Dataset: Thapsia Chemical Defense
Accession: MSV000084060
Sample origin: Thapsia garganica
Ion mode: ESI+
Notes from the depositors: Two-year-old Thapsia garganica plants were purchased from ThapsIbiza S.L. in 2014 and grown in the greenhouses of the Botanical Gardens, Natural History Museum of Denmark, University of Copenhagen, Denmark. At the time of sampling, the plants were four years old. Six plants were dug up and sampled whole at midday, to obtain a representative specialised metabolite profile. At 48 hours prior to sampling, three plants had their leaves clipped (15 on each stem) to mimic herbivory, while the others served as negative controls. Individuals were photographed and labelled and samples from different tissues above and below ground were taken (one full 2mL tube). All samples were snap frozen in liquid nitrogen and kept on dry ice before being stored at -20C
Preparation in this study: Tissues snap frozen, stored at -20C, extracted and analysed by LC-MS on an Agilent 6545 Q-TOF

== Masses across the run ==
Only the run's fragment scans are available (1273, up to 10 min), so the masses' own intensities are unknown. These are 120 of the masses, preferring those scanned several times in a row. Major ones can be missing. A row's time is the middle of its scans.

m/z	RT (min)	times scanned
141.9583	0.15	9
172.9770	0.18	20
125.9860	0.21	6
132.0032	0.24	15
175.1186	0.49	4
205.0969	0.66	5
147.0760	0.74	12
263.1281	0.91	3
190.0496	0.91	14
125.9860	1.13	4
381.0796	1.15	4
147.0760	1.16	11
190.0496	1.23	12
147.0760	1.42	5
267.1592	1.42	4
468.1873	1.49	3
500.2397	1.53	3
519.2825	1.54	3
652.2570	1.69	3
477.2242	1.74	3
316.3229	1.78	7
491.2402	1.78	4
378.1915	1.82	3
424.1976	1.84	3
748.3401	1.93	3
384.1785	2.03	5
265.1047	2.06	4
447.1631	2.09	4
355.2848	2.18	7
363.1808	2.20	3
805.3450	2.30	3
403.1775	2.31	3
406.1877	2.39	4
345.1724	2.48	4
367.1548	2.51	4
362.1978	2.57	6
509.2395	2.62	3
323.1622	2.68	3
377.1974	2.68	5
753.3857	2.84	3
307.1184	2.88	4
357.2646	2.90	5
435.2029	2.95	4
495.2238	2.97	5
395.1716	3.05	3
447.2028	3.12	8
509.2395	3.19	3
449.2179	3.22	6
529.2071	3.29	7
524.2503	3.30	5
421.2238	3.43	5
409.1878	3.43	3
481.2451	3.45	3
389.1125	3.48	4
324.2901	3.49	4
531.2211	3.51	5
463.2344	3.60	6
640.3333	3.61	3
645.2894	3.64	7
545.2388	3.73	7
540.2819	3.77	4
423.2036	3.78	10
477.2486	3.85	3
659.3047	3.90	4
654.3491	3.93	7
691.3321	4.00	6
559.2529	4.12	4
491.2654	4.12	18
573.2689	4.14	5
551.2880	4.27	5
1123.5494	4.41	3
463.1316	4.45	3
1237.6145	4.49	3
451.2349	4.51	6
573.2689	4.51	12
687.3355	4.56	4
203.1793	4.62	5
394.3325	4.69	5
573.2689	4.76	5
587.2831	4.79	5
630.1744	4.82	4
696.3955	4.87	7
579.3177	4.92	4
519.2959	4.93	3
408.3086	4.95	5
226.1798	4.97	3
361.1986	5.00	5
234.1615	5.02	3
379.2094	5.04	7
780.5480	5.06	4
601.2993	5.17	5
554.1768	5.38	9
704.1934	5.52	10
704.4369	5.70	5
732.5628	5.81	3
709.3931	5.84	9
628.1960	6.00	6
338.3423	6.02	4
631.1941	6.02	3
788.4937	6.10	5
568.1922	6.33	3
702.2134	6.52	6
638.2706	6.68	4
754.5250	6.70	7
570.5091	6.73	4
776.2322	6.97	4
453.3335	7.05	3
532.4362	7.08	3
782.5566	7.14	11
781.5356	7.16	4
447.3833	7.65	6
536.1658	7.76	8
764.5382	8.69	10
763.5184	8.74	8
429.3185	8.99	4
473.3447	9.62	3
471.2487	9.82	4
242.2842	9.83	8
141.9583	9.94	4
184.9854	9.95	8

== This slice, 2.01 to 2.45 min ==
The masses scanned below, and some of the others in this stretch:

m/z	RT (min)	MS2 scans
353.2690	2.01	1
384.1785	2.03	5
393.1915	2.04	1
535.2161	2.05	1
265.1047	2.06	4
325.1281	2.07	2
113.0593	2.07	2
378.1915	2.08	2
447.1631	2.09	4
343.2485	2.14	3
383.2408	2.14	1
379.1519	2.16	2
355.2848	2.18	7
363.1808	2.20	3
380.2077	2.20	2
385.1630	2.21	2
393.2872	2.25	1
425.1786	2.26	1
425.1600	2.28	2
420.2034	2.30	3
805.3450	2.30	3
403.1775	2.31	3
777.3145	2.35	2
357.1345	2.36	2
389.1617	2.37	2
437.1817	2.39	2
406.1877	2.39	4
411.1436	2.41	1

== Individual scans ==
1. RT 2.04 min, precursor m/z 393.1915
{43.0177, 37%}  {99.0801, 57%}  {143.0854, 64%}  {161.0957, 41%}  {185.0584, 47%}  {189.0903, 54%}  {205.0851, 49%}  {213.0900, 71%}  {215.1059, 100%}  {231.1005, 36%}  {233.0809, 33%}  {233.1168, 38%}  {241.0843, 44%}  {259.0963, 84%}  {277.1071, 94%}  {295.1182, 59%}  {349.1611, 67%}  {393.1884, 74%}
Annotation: Ion C21H29O7+, likely [M+H]+ of C21H28O7; structure open. (p = 0.78).
Annotated peaks:
- 43.0177 C2H3O+
- 99.0801 C6H11O+
- 143.0854 C11H11+
- 161.0957 C11H13O+
- 185.0584 C12H9O2+
- 189.0903 C12H13O2+
- 205.0851 C12H13O3+
- 213.0900 C14H13O2+
- 215.1059 C14H15O2+
- 231.1005 C14H15O3+
- 233.0809 C13H13O4+
- 233.1168 C14H17O3+
- 259.0963 C15H15O4+
- 277.1071 C15H17O5+
- 295.1182 C15H19O6+ (loss of C6H10O)
- 393.1884 C21H29O7+ (precursor)

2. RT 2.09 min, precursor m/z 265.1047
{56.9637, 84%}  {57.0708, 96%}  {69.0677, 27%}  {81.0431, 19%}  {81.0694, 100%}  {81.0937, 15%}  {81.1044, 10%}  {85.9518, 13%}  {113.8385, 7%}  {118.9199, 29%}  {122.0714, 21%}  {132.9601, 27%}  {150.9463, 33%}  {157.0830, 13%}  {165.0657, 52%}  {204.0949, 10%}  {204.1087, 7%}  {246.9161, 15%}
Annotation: Tentative composition C12H18NaO5+. This scan alone may not settle the call. Much of the strong signal is not assigned to this ion.

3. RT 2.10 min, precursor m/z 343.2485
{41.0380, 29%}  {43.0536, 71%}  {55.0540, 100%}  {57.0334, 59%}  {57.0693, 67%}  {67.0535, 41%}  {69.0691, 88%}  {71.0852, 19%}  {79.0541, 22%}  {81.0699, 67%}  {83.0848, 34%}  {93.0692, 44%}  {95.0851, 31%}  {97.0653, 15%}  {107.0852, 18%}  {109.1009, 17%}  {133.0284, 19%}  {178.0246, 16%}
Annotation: Ion C19H35O5+, likely [M+H]+ of C19H34O5; structure open. This scan alone may not settle the call. (p = 0.83).
Annotated peaks:
- 41.0380 C3H5+
- 43.0536 C3H7+
- 55.0540 C4H7+
- 57.0334 C3H5O+
- 57.0693 C4H9+
- 67.0535 C5H7+
- 69.0691 C5H9+
- 71.0852 C5H11+
- 79.0541 C6H7+
- 81.0699 C6H9+
- 83.0848 C6H11+
- 93.0692 C7H9+
- 95.0851 C7H11+
- 97.0653 C6H9O+
- 107.0852 C8H11+
- 109.1009 C8H13+
- 133.0284 C8H5O2+

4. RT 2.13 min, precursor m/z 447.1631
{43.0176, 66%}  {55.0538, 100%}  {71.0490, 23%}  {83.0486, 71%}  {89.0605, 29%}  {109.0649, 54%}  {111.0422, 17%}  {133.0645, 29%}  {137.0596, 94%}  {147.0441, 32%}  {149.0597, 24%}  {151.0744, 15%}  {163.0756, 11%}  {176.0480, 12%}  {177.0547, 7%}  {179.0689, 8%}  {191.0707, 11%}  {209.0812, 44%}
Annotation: Ion C21H28NaO9+, likely [M+Na]+ of C21H28O9; structure open. (p = 0.77).
Annotated peaks:
- 43.0176 C2H3O+
- 55.0538 C4H7+
- 71.0490 C4H7O+
- 83.0486 C5H7O+
- 109.0649 C7H9O+
- 111.0422 C4H8NaO2+
- 133.0645 C9H9O+
- 137.0596 C8H9O2+
- 147.0441 C9H7O2+
- 149.0597 C9H9O2+
- 151.0744 C9H11O2+
- 163.0756 C10H11O2+
- 177.0547 C10H9O3+
- 179.0689 C10H11O3+
- 191.0707 C11H11O3+
- 209.0812 C11H13O4+

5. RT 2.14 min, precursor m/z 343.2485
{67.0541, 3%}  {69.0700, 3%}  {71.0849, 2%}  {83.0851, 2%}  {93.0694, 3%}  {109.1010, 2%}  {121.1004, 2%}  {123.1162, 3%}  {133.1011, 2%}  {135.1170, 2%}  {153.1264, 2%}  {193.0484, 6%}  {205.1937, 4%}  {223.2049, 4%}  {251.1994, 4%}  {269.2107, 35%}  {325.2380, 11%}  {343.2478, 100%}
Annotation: Ion C19H35O5+, likely [M+H]+ of C19H34O5; structure open. This scan alone may not settle the call. (p = 0.75).
Annotated peaks:
- 67.0541 C5H7+
- 69.0700 C5H9+
- 71.0849 C5H11+
- 83.0851 C6H11+
- 93.0694 C7H9+
- 109.1010 C8H13+
- 121.1004 C9H13+
- 123.1162 C9H15+
- 133.1011 C10H13+
- 135.1170 C10H15+
- 153.1264 C10H17O+
- 205.1937 C15H25+
- 223.2049 C15H27O+
- 251.1994 C16H27O2+ (loss of C3H8O3)
- 269.2107 C16H29O3+ (loss of C3H6O2)
- 325.2380 C19H33O4+ (loss of H2O)
- 343.2478 C19H35O5+ (precursor)

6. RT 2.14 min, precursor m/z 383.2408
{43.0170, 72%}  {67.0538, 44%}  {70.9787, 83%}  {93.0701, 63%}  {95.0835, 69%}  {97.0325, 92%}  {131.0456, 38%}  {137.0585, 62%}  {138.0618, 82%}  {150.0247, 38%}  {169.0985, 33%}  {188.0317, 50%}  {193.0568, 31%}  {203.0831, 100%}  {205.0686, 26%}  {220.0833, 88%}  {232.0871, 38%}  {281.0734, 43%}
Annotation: The ion is C19H36NaO6+. This ion alone may not settle the call.

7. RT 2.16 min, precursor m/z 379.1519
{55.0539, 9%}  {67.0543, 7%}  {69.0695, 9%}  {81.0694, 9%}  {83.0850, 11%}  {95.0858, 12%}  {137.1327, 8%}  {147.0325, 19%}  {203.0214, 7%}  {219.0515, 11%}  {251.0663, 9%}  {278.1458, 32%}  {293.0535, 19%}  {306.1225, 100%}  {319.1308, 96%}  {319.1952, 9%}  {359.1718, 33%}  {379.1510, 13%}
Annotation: Tentative composition C21H24NaO5+. (p = 0.84).
Annotated peaks:
- 55.0539 C4H7+
- 67.0543 C5H7+
- 69.0695 C5H9+
- 81.0694 C6H9+
- 83.0850 C6H11+
- 95.0858 C7H11+
- 137.1327 C10H17+
- 251.0663 C14H12NaO3+
- 379.1510 C21H24NaO5+ (precursor)

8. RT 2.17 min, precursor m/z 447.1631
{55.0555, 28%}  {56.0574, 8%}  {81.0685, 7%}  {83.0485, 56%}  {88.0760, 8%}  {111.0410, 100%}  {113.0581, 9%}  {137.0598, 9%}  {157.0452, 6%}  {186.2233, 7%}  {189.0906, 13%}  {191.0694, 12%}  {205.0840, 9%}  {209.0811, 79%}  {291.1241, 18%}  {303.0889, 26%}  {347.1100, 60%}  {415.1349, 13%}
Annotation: Ion C21H28NaO9+, likely [M+Na]+ of C21H28O9; structure open. (p = 0.85).
Candidates for C21H28O9 [M+Na]+, with the chance of each:
- CC=C(C)C(=O)OC(c1cc(OC)c2c(c1)OCO2)C(C)OC(=O)C(C)(O)C(C)O (in silico), p=0.16
- not listed, p=0.84
Annotated peaks:
- 83.0485 C5H7O+
- 111.0410 C4H8NaO2+
- 137.0598 C8H9O2+
- 189.0906 C12H13O2+
- 191.0694 C11H11O3+
- 209.0811 C11H13O4+
- 415.1349 C20H24NaO8+ (loss of CH4O)

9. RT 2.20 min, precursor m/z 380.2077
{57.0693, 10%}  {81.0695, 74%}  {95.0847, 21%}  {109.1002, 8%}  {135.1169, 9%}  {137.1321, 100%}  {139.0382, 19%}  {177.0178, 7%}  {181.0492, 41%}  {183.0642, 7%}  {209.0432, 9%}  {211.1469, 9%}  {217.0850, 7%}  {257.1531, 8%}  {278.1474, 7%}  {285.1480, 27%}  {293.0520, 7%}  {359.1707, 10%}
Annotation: Ion C20H30NO6+, likely [M+NH4]+ of C20H26O6; structure open. (p = 0.83).
Candidates for C20H26O6 [M+NH4]+, with the chance of each:
- COC(=O)Cc1ccc(=O)oc1CC(=O)OCC=C(C)CCC=C(C)C, p=0.30
- C=CC(C)(CCC=C(C)C)C(C(=O)O)c1oc(=O)ccc1CC(=O)OC, p=0.10
- COC(=O)OC1C=CC(=O)C2(CC(=O)OC2C=C(C)CCC=C(C)C)C1, p=0.05
- not listed, p=0.55
Annotated peaks:
- 57.0693 C4H9+
- 81.0695 C6H9+
- 95.0847 C7H11+
- 109.1002 C8H13+
- 135.1169 C10H15+
- 137.1321 C10H17+
- 139.0382 C7H7O3+
- 177.0178 C9H5O4+
- 181.0492 C9H9O4+
- 183.0642 C9H11O4+
- 209.0432 C10H9O5+
- 211.1469 C16H19+
- 217.0850 C13H13O3+
- 257.1531 C17H21O2+
- 285.1480 C18H21O3+

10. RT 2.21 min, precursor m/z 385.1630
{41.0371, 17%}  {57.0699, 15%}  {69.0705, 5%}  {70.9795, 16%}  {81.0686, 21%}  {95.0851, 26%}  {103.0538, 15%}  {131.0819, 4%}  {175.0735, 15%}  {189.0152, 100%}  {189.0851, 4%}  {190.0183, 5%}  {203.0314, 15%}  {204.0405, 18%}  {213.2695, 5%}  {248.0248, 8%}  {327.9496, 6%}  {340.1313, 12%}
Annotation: Comes out with scan 9, and the two masses fit one molecule, C20H26O6, as [M+NH4]+ there and [M+Na]+ here. The ion is then C20H26NaO6+.
Annotated peaks:
- 57.0699 C4H9+
- 69.0705 C5H9+
- 81.0686 C6H9+
- 95.0851 C7H11+
- 103.0538 C8H7+
- 189.0152 C8H6NaO4+
- 203.0314 C9H8NaO4+
- 204.0405 C11H8O4+•

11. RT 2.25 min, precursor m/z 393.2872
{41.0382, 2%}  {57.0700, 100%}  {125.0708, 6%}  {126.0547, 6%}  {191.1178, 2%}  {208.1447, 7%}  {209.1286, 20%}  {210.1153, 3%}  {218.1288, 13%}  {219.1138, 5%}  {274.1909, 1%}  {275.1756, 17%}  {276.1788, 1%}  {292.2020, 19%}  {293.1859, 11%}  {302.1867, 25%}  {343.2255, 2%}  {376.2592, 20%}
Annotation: [M+NH4]+ of C21H33N3O3, probably CC(C)(C)C(=O)Nc1cc(NC(=O)C(C)(C)C)cc(NC(=O)C(C)(C)C)c1. (p = 0.71).
Candidates for C21H33N3O3 [M+NH4]+, with the chance of each:
- CC(C)(C)C(=O)Nc1cc(NC(=O)C(C)(C)C)cc(NC(=O)C(C)(C)C)c1, p=0.71
- CC(C)(C)C(=O)Nc1cccc(NC(=O)C(C)(C)C)c1NC(=O)C(C)(C)C, p=0.04
- not listed, p=0.25
Annotated peaks:
- 57.0700 C4H9+
- 125.0708 C6H9N2O+
- 126.0547 C6H8NO2+
- 209.1286 C11H17N2O2+
- 218.1288 C12H16N3O+
- 275.1756 C16H23N2O2+
- 292.2020 C16H26N3O2+
- 293.1859 C16H25N2O3+
- 302.1867 C19H26O3+•
- 376.2592 C21H34N3O3+ (loss of NH3)

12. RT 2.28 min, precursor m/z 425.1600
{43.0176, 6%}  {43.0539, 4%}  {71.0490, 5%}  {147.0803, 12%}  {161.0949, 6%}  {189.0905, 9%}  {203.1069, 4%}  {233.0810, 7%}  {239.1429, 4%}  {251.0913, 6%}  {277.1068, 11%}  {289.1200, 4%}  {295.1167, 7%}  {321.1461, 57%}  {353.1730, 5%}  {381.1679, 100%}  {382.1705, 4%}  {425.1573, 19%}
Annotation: Tentative composition C22H26NaO7+. This scan alone may not settle the call. (p = 0.68).
Annotated peaks:
- 43.0176 C2H3O+
- 71.0490 C4H7O+
- 147.0803 C10H11O+
- 161.0949 C11H13O+
- 189.0905 C12H13O2+
- 203.1069 C13H15O2+
- 233.0810 C13H13O4+
- 239.1429 C17H19O+
- 251.0913 C13H15O5+
- 277.1068 C15H17O5+
- 295.1167 C15H19O6+
- 381.1679 C21H26NaO5+ (loss of CO2)
- 425.1573 C22H26NaO7+ (precursor)

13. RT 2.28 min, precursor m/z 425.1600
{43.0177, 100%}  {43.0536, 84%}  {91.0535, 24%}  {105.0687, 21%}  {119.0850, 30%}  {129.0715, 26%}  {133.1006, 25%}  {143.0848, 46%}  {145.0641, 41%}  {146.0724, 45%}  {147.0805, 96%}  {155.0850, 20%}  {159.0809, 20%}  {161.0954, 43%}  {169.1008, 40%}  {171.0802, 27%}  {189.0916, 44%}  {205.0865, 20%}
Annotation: Tentative composition C22H26NaO7+. This scan alone may not settle the call. (p = 0.64).
Annotated peaks:
- 43.0177 C2H3O+
- 43.0536 C3H7+
- 91.0535 C7H7+
- 105.0687 C8H9+
- 119.0850 C9H11+
- 133.1006 C10H13+
- 143.0848 C11H11+
- 145.0641 C10H9O+
- 146.0724 C10H10O+•
- 147.0805 C10H11O+
- 155.0850 C12H11+
- 161.0954 C11H13O+
- 169.1008 C13H13+
- 171.0802 C12H11O+

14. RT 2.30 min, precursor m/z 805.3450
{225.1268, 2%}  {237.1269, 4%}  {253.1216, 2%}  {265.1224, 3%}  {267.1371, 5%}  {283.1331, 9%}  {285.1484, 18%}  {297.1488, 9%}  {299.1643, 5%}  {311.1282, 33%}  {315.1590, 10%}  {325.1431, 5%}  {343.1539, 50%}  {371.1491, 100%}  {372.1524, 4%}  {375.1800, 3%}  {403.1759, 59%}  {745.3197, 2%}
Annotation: Tentative composition C44H53O14+. This ion alone may not settle the call. (p = 0.71).
Annotated peaks:
- 267.1371 C18H19O2+
- 283.1331 C18H19O3+
- 285.1484 C18H21O3+
- 297.1488 C19H21O3+
- 299.1643 C19H23O3+
- 311.1282 C19H19O4+
- 315.1590 C19H23O4+
- 325.1431 C20H21O4+
- 343.1539 C20H23O5+
- 371.1491 C21H23O6+
- 403.1759 C22H27O7+

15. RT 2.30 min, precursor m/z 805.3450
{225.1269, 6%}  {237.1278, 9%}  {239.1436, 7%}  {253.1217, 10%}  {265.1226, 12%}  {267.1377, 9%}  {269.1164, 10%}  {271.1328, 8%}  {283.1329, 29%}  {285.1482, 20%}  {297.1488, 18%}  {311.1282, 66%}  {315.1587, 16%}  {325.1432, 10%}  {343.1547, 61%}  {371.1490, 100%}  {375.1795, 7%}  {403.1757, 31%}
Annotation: Tentative composition C44H53O14+. This ion alone may not settle the call. (p = 0.71).
Annotated peaks:
- 225.1269 C16H17O+
- 237.1278 C17H17O+
- 239.1436 C17H19O+
- 253.1217 C17H17O2+
- 265.1226 C18H17O2+
- 267.1377 C18H19O2+
- 269.1164 C17H17O3+
- 271.1328 C17H19O3+
- 283.1329 C18H19O3+
- 285.1482 C18H21O3+
- 297.1488 C19H21O3+
- 311.1282 C19H19O4+
- 315.1587 C19H23O4+
- 325.1432 C20H21O4+
- 343.1547 C20H23O5+
- 371.1490 C21H23O6+
- 375.1795 C21H27O6+
- 403.1757 C22H27O7+

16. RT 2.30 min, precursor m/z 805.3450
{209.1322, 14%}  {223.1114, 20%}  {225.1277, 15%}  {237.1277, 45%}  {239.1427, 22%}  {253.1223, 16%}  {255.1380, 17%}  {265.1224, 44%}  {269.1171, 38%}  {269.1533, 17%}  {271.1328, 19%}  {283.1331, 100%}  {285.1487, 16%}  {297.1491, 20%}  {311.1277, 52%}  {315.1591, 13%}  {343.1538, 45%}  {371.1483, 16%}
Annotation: Tentative composition C44H53O14+. This ion alone may not settle the call. (p = 0.69).
Annotated peaks:
- 209.1322 C16H17+
- 223.1114 C16H15O+
- 225.1277 C16H17O+
- 237.1277 C17H17O+
- 239.1427 C17H19O+
- 253.1223 C17H17O2+
- 255.1380 C17H19O2+
- 265.1224 C18H17O2+
- 269.1171 C17H17O3+
- 269.1533 C18H21O2+
- 271.1328 C17H19O3+
- 283.1331 C18H19O3+
- 285.1487 C18H21O3+
- 297.1491 C19H21O3+
- 311.1277 C19H19O4+
- 315.1591 C19H23O4+
- 343.1538 C20H23O5+
- 371.1483 C21H23O6+

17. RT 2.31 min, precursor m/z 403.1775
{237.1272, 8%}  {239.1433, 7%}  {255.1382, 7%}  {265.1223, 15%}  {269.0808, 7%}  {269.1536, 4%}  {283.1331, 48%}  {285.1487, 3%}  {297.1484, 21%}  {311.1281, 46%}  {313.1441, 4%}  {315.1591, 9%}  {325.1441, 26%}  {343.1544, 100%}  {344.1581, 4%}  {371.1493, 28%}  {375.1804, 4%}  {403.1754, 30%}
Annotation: Tentative composition C22H27O7+. (p = 0.54).
Candidates for C22H26O7 [M+H]+, with the chance of each:
- C=C1CC23CC1CCC2C12OC(=O)C(C)(C4OC4C1OC(C)=O)C2C3C(=O)OC, p=0.20
- COC(=O)C1C2C3(CCC(OC(C)=O)C2(C)C(=O)O3)C2CCC3=C(C)C(=O)C12C3, p=0.09
- C=C1CC23CC1(OC(C)=O)CCC2C12CCC(=O)C(C)(C(=O)O1)C2C3C(=O)OC, p=0.04
- not listed, p=0.67
Annotated peaks:
- 237.1272 C17H17O+
- 239.1433 C17H19O+
- 255.1382 C17H19O2+
- 265.1223 C18H17O2+
- 269.0808 C16H13O4+
- 283.1331 C18H19O3+
- 297.1484 C19H21O3+
- 311.1281 C19H19O4+ (loss of C3H8O3)
- 315.1591 C19H23O4+ (loss of C3H4O3)
- 325.1441 C20H21O4+ (loss of C2H6O3)
- 343.1544 C20H23O5+ (loss of C2H4O2)
- 371.1493 C21H23O6+ (loss of CH4O)
- 403.1754 C22H27O7+ (precursor)

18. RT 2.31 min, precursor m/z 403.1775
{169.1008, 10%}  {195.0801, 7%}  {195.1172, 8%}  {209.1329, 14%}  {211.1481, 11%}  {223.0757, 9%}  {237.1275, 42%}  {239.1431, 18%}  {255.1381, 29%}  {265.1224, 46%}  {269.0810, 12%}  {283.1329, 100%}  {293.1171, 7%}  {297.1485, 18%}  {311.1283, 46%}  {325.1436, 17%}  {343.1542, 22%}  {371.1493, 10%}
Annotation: Reads as calcium adduct ion (CaC15H36O7Cl+). (p = 0.69)

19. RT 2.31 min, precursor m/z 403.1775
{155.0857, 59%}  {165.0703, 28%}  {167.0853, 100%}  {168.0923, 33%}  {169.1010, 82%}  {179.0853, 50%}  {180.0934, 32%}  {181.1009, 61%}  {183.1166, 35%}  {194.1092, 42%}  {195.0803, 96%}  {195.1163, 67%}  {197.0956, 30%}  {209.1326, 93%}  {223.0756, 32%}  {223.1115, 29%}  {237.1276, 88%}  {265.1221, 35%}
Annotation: Mass differences fit C6H12O6 to 223.1115. By mass alone: 169.1010 C13H13+, 155.0857 C12H11+. Ranked ion formulas (unconfirmed): C22H27O7+, score 0.16. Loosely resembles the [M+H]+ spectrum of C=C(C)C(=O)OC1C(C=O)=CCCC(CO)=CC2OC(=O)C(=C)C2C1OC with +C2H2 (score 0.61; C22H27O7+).

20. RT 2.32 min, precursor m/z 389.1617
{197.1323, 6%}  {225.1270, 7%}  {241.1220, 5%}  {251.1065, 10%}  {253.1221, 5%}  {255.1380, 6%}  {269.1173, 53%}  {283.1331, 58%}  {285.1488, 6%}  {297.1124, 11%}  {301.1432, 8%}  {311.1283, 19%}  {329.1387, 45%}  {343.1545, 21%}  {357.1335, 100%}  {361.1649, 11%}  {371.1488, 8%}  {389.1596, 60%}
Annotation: Reads as calcium adduct ion (CaC18H27N3O4+). (p = 0.80)

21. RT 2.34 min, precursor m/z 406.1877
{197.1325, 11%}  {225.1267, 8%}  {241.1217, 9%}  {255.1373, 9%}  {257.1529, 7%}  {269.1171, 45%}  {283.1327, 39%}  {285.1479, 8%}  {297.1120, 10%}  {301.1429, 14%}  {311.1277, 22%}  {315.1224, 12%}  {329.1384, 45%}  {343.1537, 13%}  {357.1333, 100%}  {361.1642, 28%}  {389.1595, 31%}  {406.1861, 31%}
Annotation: Tentative composition C21H28NO7+. (p = 0.63).
Candidates for C21H24O7 [M+NH4]+, with the chance of each:
- Basiliolide B, C=CC1(C)CCC2C(C)(C(=O)OC)C3C=C4C=C(OC)OC(=O)C1C42OC3=O, p=0.29
- COC(=O)C1C2C3(CCC(OC(C)=O)C2(C)C(=O)O3)C2=CCC3CC21CC3=O, p=0.13
- not listed, p=0.58
Annotated peaks:
- 197.1325 C15H17+
- 225.1267 C16H17O+
- 241.1217 C16H17O2+
- 255.1373 C17H19O2+
- 257.1529 C17H21O2+
- 269.1171 C17H17O3+
- 283.1327 C18H19O3+
- 285.1479 C18H21O3+
- 297.1120 C18H17O4+
- 301.1429 C18H21O4+
- 311.1277 C19H19O4+
- 315.1224 C18H19O5+ (loss of C3H9NO2)
- 329.1384 C19H21O5+ (loss of C2H7NO2)
- 343.1537 C20H23O5+ (loss of CH5NO2)
- 357.1333 C20H21O6+
- 361.1642 C20H25O6+ (loss of CH3NO)
- 389.1595 C21H25O7+ (loss of NH3)
- 406.1861 C21H28NO7+ (precursor)

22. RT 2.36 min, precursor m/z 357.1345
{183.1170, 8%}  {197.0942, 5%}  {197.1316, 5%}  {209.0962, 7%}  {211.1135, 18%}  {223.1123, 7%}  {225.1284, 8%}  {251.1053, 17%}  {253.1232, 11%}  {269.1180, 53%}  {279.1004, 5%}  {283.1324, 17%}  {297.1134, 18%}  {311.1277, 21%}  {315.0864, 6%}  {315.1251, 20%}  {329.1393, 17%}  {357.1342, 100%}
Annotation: Reads as calcium adduct ion (CaC13H30O6Cl+). (p = 0.71)

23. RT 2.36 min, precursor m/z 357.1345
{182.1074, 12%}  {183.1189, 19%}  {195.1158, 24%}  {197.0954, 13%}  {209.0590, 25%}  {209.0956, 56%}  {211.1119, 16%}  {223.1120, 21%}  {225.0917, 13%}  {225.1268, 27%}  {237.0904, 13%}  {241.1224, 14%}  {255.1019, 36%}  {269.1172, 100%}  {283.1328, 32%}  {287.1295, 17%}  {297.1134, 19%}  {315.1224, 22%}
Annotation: Reads as calcium adduct ion (CaC13H30O6Cl+). (p = 0.71)

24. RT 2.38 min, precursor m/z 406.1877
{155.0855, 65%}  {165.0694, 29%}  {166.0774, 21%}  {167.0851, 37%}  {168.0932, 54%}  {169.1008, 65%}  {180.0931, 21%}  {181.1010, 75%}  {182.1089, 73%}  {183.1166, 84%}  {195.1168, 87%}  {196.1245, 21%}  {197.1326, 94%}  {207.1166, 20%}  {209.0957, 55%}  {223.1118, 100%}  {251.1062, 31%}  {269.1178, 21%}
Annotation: Reads as calcium adduct ion (CaC17H34O8+). (p = 0.76)

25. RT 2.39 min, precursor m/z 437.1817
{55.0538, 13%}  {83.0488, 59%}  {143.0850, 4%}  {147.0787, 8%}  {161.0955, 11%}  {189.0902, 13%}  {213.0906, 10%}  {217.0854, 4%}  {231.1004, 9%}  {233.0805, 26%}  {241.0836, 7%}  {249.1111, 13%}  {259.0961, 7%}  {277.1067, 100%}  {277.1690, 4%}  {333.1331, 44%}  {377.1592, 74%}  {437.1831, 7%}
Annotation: Mass differences fit C2H4O2 to 377.1592. Ranked ion formulas (unconfirmed): C22H29O9+, score 0.67; C23H25N4O5+, score 0.31. Top candidate: [M+H]+ of C22H28O9. Under C22H29O9+: peaks explained: 377.1592 C20H25O7+, 333.1331 C18H21O6+, 277.1067 C15H17O5+, 259.0961 C15H15O4+, 249.1111 C14H17O4+, 241.0836 C15H13O3+, 233.0805 C13H13O4+, 231.1004 C14H15O3+, 217.0854 C13H13O3+, 213.0906 C14H13O2+, 189.0902 C12H13O2+, 161.0955 C11H13O+, 143.0850 C11H11+, 83.0488 C5H7O+, 55.0538 C4H7+.

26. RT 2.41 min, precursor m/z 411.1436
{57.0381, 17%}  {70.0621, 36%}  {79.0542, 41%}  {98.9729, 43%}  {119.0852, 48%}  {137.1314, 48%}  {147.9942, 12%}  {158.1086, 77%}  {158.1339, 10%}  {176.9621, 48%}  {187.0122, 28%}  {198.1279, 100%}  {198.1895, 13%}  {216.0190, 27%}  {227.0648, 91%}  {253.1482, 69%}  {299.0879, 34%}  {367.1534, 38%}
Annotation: Tentative composition C21H24NaO7+. This scan alone may not settle the call. Much of the strong signal is not assigned to this ion.

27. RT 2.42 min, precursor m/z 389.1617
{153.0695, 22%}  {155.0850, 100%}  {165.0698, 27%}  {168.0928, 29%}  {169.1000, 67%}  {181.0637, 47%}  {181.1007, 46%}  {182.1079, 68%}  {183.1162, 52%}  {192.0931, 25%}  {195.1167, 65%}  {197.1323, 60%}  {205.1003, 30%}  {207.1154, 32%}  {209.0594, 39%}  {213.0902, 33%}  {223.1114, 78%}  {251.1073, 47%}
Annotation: Reads as calcium adduct ion (CaC18H27N3O4+). (p = 0.66)

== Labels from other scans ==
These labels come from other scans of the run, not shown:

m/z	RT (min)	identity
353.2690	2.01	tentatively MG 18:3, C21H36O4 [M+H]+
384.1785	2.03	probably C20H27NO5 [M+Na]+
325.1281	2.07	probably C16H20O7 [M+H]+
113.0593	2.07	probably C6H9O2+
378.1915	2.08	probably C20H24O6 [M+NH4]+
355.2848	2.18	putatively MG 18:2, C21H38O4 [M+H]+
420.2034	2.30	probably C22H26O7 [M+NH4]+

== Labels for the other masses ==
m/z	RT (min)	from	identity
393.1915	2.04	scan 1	probably C21H28O7 [M+H]+
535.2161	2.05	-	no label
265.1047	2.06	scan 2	tentatively C12H18NaO5+ (the spectrum may be mixed)
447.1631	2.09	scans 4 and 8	probably C21H28O9 [M+Na]+
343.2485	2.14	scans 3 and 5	probably C19H34O5 [M+H]+
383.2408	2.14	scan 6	probably C19H36NaO6+
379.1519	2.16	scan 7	tentatively C21H24NaO5+
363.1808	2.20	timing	probably [M+H]+ of the molecule that gives 380.2077 (C20H26O6)
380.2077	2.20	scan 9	probably C20H26O6 [M+NH4]+
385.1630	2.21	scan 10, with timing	probably [M+Na]+ of the molecule that gives 380.2077 (C20H26O6)
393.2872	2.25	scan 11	likely CC(C)(C)C(=O)Nc1cc(NC(=O)C(C)(C)C)cc(NC(=O)C(C)(C)C)c1, C21H33N3O3 [M+NH4]+, usually a lab contaminant
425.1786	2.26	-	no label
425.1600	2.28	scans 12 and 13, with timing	probably [M+Na]+ of the molecule that gives 420.2034 (C22H26O7)
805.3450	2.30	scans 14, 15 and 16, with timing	probably [2M+H]+ of the molecule that gives 420.2034 (C22H26O7)
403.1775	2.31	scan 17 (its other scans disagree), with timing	probably [M+H]+ of the molecule that gives 420.2034 (C22H26O7)
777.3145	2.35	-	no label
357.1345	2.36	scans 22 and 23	probably a calcium adduct ion
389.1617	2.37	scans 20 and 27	probably a calcium adduct ion
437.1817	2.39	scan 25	no label
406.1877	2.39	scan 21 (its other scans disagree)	tentatively C21H28NO7+
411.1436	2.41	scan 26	tentatively C21H24NaO7+ (the spectrum may be mixed)

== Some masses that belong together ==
- At 2.20 min, 3 masses probably come from one molecule, C20H26O6: 380.2077 [M+NH4]+, 363.1808 [M+H]+ and 385.1630 [M+Na]+.
- At 2.30 min, 4 masses probably come from one molecule, C22H26O7: 420.2034 [M+NH4]+, 403.1775 [M+H]+, 425.1600 [M+Na]+ and 805.3450 [2M+H]+.